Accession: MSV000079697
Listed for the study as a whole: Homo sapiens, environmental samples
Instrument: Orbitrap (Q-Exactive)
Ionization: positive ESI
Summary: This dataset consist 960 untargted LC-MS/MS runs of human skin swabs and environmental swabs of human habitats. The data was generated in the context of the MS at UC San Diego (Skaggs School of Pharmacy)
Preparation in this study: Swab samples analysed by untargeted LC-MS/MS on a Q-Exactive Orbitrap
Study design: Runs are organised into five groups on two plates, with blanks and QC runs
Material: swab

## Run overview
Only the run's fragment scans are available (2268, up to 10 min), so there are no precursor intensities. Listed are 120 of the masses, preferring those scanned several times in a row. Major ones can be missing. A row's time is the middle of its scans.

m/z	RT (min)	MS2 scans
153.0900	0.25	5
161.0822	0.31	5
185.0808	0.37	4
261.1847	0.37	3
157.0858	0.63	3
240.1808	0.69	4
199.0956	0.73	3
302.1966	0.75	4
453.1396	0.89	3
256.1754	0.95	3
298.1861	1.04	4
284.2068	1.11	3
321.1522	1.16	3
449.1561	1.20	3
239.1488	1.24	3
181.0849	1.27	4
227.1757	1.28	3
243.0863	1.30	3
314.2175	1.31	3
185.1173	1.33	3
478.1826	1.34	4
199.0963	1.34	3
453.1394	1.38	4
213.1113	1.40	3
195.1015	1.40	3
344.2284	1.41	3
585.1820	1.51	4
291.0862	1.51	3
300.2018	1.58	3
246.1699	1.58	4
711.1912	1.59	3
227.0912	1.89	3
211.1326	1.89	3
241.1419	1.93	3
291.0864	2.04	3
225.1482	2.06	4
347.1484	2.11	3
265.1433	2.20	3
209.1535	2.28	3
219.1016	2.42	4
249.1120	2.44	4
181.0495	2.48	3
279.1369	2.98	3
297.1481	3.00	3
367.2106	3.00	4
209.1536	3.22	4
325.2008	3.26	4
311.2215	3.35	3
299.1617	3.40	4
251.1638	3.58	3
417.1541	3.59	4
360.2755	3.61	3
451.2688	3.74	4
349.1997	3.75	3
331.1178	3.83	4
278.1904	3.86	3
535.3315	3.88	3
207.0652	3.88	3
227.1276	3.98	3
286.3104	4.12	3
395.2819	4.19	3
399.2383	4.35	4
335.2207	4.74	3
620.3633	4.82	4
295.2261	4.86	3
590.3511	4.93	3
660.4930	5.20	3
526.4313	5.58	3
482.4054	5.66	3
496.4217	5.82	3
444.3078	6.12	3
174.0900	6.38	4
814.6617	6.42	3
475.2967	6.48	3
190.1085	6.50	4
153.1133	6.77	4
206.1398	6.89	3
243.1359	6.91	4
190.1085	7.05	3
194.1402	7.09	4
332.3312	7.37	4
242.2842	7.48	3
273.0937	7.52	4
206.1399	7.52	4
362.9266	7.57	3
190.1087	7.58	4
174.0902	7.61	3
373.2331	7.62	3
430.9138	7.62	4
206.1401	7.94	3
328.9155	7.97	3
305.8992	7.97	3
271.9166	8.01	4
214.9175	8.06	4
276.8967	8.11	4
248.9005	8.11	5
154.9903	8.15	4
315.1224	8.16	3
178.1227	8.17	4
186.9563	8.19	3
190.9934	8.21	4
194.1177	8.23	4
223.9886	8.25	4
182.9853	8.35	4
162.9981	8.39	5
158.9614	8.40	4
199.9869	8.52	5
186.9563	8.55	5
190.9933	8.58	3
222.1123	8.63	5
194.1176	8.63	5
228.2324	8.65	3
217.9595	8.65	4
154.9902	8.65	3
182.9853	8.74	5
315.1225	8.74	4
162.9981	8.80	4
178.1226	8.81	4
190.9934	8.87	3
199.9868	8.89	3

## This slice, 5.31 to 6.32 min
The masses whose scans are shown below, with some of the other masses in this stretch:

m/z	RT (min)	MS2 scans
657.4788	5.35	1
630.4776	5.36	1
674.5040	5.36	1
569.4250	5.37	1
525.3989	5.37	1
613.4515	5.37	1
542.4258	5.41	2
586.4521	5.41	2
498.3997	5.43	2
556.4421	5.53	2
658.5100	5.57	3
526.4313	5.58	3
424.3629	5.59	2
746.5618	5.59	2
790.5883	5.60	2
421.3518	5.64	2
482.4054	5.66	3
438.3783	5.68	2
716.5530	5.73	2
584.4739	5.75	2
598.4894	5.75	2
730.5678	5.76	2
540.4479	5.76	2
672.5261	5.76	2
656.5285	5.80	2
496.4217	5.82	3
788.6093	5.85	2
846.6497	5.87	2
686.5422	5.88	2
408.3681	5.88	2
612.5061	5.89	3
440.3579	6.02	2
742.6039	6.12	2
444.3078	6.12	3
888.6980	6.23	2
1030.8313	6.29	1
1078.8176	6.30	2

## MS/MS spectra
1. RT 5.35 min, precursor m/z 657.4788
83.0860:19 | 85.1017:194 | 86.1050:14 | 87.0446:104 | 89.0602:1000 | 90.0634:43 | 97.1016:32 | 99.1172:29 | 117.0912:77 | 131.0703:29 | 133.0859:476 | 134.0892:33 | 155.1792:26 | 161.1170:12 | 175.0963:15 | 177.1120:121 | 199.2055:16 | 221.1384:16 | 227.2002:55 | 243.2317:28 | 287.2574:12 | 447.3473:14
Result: Tentatively CCCCCCCCCCCOCCOCCOCCOCCOCCOCCOCCOCCOCCOCCOCCO or a related isomer (C33H68O12, [M+H]+). Estimated probability 0.52.
Peaks:
m/z 85.1017 C6H13+
m/z 87.0446 C4H7O2+
m/z 89.0602 C4H9O2+
m/z 117.0912 C6H13O2+
m/z 133.0859 C6H13O3+
m/z 177.1120 C8H17O4+
m/z 227.2002 C14H27O2+

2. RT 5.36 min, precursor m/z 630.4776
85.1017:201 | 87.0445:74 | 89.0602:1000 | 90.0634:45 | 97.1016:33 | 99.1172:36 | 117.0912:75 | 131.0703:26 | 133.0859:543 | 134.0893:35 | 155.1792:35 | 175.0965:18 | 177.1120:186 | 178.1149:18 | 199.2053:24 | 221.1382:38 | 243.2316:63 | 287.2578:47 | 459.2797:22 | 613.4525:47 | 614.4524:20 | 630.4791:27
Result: Tentatively CCCCCCCCCCCOCCOCCOCCOCCOCCOCCOCCOCCOCCOCCO or a related isomer (C31H64O11, [M+NH4]+). Estimated probability 0.58.
Peaks:
m/z 85.1017 C6H13+
m/z 87.0445 C4H7O2+
m/z 89.0602 C4H9O2+
m/z 117.0912 C6H13O2+
m/z 133.0859 C6H13O3+
m/z 177.1120 C8H17O4+
m/z 243.2316 C15H31O2+
m/z 287.2578 C17H35O3+
m/z 613.4525 C31H65O11+ (loss of NH3)
m/z 630.4791 C31H68NO11+ (precursor)

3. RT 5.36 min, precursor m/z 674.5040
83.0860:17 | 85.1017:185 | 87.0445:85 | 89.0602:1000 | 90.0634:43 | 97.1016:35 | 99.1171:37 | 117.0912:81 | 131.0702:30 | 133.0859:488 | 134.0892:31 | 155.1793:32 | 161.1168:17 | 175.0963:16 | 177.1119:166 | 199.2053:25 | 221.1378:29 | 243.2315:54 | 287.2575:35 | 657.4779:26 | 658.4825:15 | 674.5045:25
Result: Comes out with scan 1, and together they fit one molecule, C33H68O12, as [M+H]+ there and [M+NH4]+ here. Tentatively CCCCCCCCCCCOCCOCCOCCOCCOCCOCCOCCOCCOCCOCCOCCO or a related isomer (C33H68O12, [M+NH4]+). Estimated probability 0.62. Class: Organooxygen compounds.
Peaks:
m/z 85.1017 C6H13+
m/z 87.0445 C4H7O2+
m/z 89.0602 C4H9O2+
m/z 117.0912 C6H13O2+
m/z 133.0859 C6H13O3+
m/z 177.1119 C8H17O4+
m/z 243.2315 C15H31O2+
m/z 674.5045 C33H72NO12+ (precursor)

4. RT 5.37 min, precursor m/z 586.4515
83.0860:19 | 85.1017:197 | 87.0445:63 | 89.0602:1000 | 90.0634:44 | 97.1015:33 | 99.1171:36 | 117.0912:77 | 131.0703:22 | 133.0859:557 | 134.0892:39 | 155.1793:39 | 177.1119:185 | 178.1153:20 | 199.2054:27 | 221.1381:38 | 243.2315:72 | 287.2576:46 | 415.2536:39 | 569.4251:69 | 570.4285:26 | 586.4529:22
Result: [M+NH4]+ of C29H60O10; probably CCCCCCCCCCCOCCOCCOCCOCCOCCOCCOCCOCCOCCO or a near isomer. Estimated probability 0.70. Class: Organooxygen compounds.
Peaks:
m/z 85.1017 C6H13+
m/z 87.0445 C4H7O2+
m/z 89.0602 C4H9O2+
m/z 117.0912 C6H13O2+
m/z 133.0859 C6H13O3+
m/z 177.1119 C8H17O4+
m/z 243.2315 C15H31O2+
m/z 287.2576 C17H35O3+
m/z 569.4251 C29H61O10+ (loss of NH3)
m/z 586.4529 C29H64NO10+ (precursor)

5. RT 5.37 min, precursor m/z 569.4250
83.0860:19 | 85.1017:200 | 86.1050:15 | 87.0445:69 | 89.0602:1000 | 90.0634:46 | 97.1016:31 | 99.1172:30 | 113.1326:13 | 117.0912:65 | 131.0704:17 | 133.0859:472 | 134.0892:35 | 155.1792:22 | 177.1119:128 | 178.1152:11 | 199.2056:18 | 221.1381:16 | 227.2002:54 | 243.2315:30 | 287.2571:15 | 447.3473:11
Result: Appears at about the same time as scan 4, and the two masses fit one molecule, C29H60O10, as [M+NH4]+ there and [M+H]+ here. Tentatively CCCCCCCCCCCOCCOCCOCCOCCOCCOCCOCCOCCOCCO or a related isomer (C29H60O10, [M+H]+). Estimated probability 0.51. Class: Organooxygen compounds.
Peaks:
m/z 85.1017 C6H13+
m/z 87.0445 C4H7O2+
m/z 89.0602 C4H9O2+
m/z 117.0912 C6H13O2+
m/z 133.0859 C6H13O3+
m/z 177.1119 C8H17O4+
m/z 227.2002 C14H27O2+

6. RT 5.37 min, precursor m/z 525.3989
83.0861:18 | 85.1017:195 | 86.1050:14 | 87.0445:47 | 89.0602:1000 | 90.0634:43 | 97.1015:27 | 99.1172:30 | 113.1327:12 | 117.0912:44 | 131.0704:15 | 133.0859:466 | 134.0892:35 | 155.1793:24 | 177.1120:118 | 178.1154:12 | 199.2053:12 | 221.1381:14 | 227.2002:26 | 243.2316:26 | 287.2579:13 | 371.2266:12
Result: Tentatively CCCCCCCCCCCOCCOCCOCCOCCOCCOCCOCCOCCO or a related isomer (C27H56O9, [M+H]+). Estimated probability 0.55. Class: Organooxygen compounds.
Peaks:
m/z 85.1017 C6H13+
m/z 87.0445 C4H7O2+
m/z 89.0602 C4H9O2+
m/z 117.0912 C6H13O2+
m/z 133.0859 C6H13O3+
m/z 177.1120 C8H17O4+

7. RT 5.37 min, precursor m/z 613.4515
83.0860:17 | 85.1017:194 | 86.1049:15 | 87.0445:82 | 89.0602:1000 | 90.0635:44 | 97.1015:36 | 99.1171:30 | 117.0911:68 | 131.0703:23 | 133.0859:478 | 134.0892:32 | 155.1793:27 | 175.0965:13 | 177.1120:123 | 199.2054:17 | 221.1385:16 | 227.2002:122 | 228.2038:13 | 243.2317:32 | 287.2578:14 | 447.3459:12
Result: Appears at about the same time as scan 2, and together they fit one molecule, C31H64O11, as [M+NH4]+ there and [M+H]+ here. Tentatively CCCCCCCCCCCOCCOCCOCCOCCOCCOCCOCCOCCOCCOCCO or a related isomer (C31H64O11, [M+H]+). Estimated probability 0.58.
Peaks:
m/z 85.1017 C6H13+
m/z 87.0445 C4H7O2+
m/z 89.0602 C4H9O2+
m/z 117.0911 C6H13O2+
m/z 133.0859 C6H13O3+
m/z 177.1120 C8H17O4+
m/z 227.2002 C14H27O2+

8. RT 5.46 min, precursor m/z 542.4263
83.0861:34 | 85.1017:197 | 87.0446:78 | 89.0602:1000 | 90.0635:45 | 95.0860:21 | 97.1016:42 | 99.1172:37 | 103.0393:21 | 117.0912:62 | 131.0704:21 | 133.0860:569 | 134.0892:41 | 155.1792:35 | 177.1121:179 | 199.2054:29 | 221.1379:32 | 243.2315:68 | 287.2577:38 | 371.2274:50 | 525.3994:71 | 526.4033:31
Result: Appears at about the same time as scan 6, and the two masses fit one molecule, C27H56O9, as [M+H]+ there and [M+NH4]+ here. Tentatively CCCCCCCCCCCOCCOCCOCCOCCOCCOCCOCCOCCO or a related isomer (C27H56O9, [M+NH4]+). Estimated probability 0.52. Class: Organooxygen compounds.
Peaks:
m/z 85.1017 C6H13+
m/z 87.0446 C4H7O2+
m/z 89.0602 C4H9O2+
m/z 97.1016 C7H13+
m/z 117.0912 C6H13O2+
m/z 133.0860 C6H13O3+
m/z 177.1121 C8H17O4+
m/z 243.2315 C15H31O2+
m/z 371.2274 C16H35O9+
m/z 525.3994 C27H57O9+ (loss of NH3)

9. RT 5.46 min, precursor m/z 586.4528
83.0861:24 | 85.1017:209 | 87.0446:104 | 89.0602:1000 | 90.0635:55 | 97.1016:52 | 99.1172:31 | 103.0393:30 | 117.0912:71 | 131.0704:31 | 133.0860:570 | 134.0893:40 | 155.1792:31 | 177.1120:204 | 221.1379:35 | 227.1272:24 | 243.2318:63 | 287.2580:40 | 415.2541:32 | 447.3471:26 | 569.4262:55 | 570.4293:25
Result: Tentatively CCCCCCCCCCCOCCOCCOCCOCCOCCOCCOCCOCCOCCO or a related isomer (C29H60O10, [M+NH4]+). Estimated probability 0.59. Class: Organooxygen compounds.
Peaks:
m/z 85.1017 C6H13+
m/z 87.0446 C4H7O2+
m/z 89.0602 C4H9O2+
m/z 97.1016 C7H13+
m/z 117.0912 C6H13O2+
m/z 133.0860 C6H13O3+
m/z 177.1120 C8H17O4+
m/z 243.2318 C15H31O2+
m/z 569.4262 C29H61O10+ (loss of NH3)

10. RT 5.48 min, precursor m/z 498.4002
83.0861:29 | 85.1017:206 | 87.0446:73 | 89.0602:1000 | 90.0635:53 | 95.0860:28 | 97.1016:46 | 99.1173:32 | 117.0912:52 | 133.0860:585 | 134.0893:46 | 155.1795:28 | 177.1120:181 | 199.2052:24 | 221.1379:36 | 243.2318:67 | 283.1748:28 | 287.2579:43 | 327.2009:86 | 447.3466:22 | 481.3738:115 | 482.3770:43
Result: Tentatively CCCCCCCCCCCOCCOCCOCCOCCOCCOCCOCCO or a related isomer (C25H52O8, [M+NH4]+). Estimated probability 0.56.
Peaks:
m/z 85.1017 C6H13+
m/z 87.0446 C4H7O2+
m/z 89.0602 C4H9O2+
m/z 97.1016 C7H13+
m/z 117.0912 C6H13O2+
m/z 133.0860 C6H13O3+
m/z 177.1120 C8H17O4+
m/z 243.2318 C15H31O2+
m/z 327.2009 C14H31O8+
m/z 481.3738 C25H53O8+ (loss of NH3)

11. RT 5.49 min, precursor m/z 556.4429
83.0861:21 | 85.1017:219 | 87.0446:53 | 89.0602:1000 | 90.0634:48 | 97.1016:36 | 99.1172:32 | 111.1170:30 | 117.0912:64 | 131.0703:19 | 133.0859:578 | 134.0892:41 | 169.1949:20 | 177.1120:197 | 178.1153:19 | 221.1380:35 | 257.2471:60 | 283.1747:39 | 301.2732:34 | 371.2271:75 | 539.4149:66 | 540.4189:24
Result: Tentatively Octaethylene glycol monododecyl ether, CCCCCCCCCCCCOCCOCCOCCOCCOCCOCCOCCOCCO or a related isomer (C28H58O9, [M+NH4]+). Estimated probability 0.58. Class: Organooxygen compounds.
Peaks:
m/z 85.1017 C6H13+
m/z 87.0446 C4H7O2+
m/z 89.0602 C4H9O2+
m/z 117.0912 C6H13O2+
m/z 133.0859 C6H13O3+
m/z 177.1120 C8H17O4+
m/z 257.2471 C16H33O2+
m/z 371.2271 C16H35O9+
m/z 539.4149 C28H59O9+ (loss of NH3)

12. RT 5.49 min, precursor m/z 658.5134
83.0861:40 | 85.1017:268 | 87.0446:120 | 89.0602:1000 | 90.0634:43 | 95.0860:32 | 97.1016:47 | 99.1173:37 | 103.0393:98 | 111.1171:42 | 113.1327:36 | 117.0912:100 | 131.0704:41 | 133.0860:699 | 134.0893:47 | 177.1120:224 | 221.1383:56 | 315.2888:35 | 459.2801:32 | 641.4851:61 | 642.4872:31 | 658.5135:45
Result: Tentatively C13-Alcohol-10-ethoxylate, CCCCCCCCCCCCCOCCOCCOCCOCCOCCOCCOCCOCCOCCOCCO or a related isomer (C33H68O11, [M+NH4]+). Estimated probability 0.52. Class: Organooxygen compounds.
Peaks:
m/z 83.0861 C6H11+
m/z 85.1017 C6H13+
m/z 87.0446 C4H7O2+
m/z 89.0602 C4H9O2+
m/z 97.1016 C7H13+
m/z 103.0393 C4H7O3+
m/z 111.1171 C8H15+
m/z 117.0912 C6H13O2+
m/z 131.0704 C6H11O3+
m/z 133.0860 C6H13O3+
m/z 177.1120 C8H17O4+
m/z 221.1383 C10H21O5+
m/z 641.4851 C33H69O11+ (loss of NH3)
m/z 658.5135 C33H72NO11+ (precursor)
Ranked candidates for C33H68O11 [M+NH4]+:
C13-Alcohol-10-ethoxylate, CCCCCCCCCCCCCOCCOCCOCCOCCOCCOCCOCCOCCOCCOCCO (0.41)
CC(C)CCCCCCCCCCOCCOCCOCCOCCOCCOCCOCCOCCOCCOCCO (0.05)
not listed (0.54)

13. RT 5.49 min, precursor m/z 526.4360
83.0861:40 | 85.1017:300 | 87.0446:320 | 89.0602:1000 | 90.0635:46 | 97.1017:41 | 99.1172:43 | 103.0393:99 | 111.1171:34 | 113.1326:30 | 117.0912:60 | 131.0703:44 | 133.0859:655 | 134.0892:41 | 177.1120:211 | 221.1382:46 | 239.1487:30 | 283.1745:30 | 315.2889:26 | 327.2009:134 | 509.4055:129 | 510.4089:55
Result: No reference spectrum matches. No confident formula. Low-mass fragments fit 133.0859 C6H13O3+, 117.0912 C6H13O2+, 103.0393 C4H7O3+, 89.0602 C4H9O2+, 87.0446 C4H7O2+, 85.1017 C6H13+.

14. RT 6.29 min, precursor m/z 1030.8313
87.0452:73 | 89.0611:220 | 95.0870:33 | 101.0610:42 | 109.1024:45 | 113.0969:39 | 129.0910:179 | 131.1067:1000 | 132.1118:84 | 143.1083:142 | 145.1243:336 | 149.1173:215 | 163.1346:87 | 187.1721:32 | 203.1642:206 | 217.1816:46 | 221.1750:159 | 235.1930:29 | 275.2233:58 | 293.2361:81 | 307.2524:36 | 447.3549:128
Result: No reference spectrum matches. No confident formula. Low-mass fragments fit 149.1173 C7H17O3+, 131.1067 C7H15O2+, 129.0910 C7H13O2+.

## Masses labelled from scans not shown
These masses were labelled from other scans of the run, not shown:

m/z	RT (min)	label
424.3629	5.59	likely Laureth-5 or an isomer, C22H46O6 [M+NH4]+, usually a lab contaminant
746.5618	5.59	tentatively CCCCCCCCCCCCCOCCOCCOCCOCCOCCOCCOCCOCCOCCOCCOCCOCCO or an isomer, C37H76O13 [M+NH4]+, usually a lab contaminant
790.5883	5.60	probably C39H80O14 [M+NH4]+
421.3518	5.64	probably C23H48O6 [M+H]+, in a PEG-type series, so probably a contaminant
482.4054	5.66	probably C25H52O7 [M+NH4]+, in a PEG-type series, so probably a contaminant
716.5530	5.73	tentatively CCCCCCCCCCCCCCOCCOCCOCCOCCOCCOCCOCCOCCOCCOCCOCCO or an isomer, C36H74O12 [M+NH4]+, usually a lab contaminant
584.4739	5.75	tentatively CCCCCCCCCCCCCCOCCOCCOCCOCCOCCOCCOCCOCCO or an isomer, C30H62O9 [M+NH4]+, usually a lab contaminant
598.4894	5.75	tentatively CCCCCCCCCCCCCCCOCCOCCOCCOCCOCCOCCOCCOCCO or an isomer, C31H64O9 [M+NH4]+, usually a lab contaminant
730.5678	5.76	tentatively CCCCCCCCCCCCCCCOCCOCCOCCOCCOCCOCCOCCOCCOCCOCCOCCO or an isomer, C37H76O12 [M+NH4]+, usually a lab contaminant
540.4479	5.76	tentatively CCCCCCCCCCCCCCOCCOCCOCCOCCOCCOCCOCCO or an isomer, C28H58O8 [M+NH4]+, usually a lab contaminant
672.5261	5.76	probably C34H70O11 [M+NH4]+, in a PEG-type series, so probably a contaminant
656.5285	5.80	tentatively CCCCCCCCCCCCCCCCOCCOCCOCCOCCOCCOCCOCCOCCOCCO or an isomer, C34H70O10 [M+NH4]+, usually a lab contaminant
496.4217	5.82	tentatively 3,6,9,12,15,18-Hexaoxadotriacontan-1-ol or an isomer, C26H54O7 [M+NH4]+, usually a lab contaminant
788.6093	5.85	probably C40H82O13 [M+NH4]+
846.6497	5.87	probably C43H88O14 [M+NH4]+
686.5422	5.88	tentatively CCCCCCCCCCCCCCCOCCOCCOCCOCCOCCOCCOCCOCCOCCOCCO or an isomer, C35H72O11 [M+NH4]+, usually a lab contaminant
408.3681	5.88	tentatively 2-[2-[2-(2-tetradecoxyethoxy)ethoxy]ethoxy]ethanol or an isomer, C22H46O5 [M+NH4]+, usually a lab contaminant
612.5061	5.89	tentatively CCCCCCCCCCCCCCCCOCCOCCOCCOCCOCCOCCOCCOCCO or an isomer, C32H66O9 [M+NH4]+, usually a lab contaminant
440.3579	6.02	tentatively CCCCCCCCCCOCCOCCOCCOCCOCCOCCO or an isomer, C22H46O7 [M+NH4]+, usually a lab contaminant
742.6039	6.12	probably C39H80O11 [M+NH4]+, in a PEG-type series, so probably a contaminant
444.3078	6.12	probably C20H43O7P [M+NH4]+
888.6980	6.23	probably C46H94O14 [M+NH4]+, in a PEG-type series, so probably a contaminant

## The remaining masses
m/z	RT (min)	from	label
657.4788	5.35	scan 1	tentatively CCCCCCCCCCCOCCOCCOCCOCCOCCOCCOCCOCCOCCOCCOCCO or an isomer, C33H68O12 [M+H]+, usually a lab contaminant
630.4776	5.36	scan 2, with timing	probably [M+NH4]+ of the molecule that gives 613.4515 (tentatively CCCCCCCCCCCOCCOCCOCCOCCOCCOCCOCCOCCOCCOCCO or an isomer), usually a lab contaminant
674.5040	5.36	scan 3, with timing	probably [M+NH4]+ of the molecule that gives 657.4788 (C33H68O12), usually a lab contaminant
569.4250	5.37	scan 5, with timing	probably [M+H]+ of the molecule that gives 586.4521 (likely CCCCCCCCCCCOCCOCCOCCOCCOCCOCCOCCOCCOCCO or an isomer), usually a lab contaminant
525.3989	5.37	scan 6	tentatively CCCCCCCCCCCOCCOCCOCCOCCOCCOCCOCCOCCO or an isomer, C27H56O9 [M+H]+, usually a lab contaminant
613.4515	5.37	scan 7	tentatively CCCCCCCCCCCOCCOCCOCCOCCOCCOCCOCCOCCOCCOCCO or an isomer, C31H64O11 [M+H]+, usually a lab contaminant
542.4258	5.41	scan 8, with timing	probably [M+NH4]+ of the molecule that gives 525.3989 (tentatively CCCCCCCCCCCOCCOCCOCCOCCOCCOCCOCCOCCO or an isomer), usually a lab contaminant
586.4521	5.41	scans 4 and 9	likely CCCCCCCCCCCOCCOCCOCCOCCOCCOCCOCCOCCOCCO or an isomer, C29H60O10 [M+NH4]+, usually a lab contaminant
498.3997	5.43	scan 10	tentatively CCCCCCCCCCCOCCOCCOCCOCCOCCOCCOCCO or an isomer, C25H52O8 [M+NH4]+, usually a lab contaminant
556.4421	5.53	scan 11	tentatively Octaethylene glycol monododecyl ether or an isomer, C28H58O9 [M+NH4]+, usually a lab contaminant
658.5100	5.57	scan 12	tentatively C13-Alcohol-10-ethoxylate or an isomer, C33H68O11 [M+NH4]+, usually a lab contaminant
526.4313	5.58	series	probably a PEG-type polymer or detergent, one of a series 44.026 Da apart in neutral mass
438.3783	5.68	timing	probably [M+NH4]+ of the molecule that gives 421.3518 (C23H48O6), in a PEG-type series, so probably a contaminant
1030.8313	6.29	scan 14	not assigned
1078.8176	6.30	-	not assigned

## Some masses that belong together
- At 5.35 min, 2 masses probably come from one molecule, tentatively CCCCCCCCCCCOCCOCCOCCOCCOCCOCCOCCOCCOCCOCCOCCO or an isomer (C33H68O12), usually a lab contaminant: 657.4788 [M+H]+ and 674.5040 [M+NH4]+.
- At 5.37 min, 2 masses probably come from one molecule, tentatively CCCCCCCCCCCOCCOCCOCCOCCOCCOCCOCCOCCO or an isomer (C27H56O9), usually a lab contaminant: 525.3989 [M+H]+ and 542.4258 [M+NH4]+.
- At 5.37 min, 2 masses probably come from one molecule, tentatively CCCCCCCCCCCOCCOCCOCCOCCOCCOCCOCCOCCOCCOCCO or an isomer (C31H64O11), usually a lab contaminant: 613.4515 [M+H]+ and 630.4776 [M+NH4]+.
- At 5.41 min, 2 masses probably come from one molecule, likely CCCCCCCCCCCOCCOCCOCCOCCOCCOCCOCCOCCOCCO or an isomer (C29H60O10), usually a lab contaminant: 586.4521 [M+NH4]+ and 569.4250 [M+H]+.
- At 5.64 min, 2 masses probably come from one molecule, C23H48O6, in a PEG-type series, so probably a contaminant: 421.3518 [M+H]+ and 438.3783 [M+NH4]+.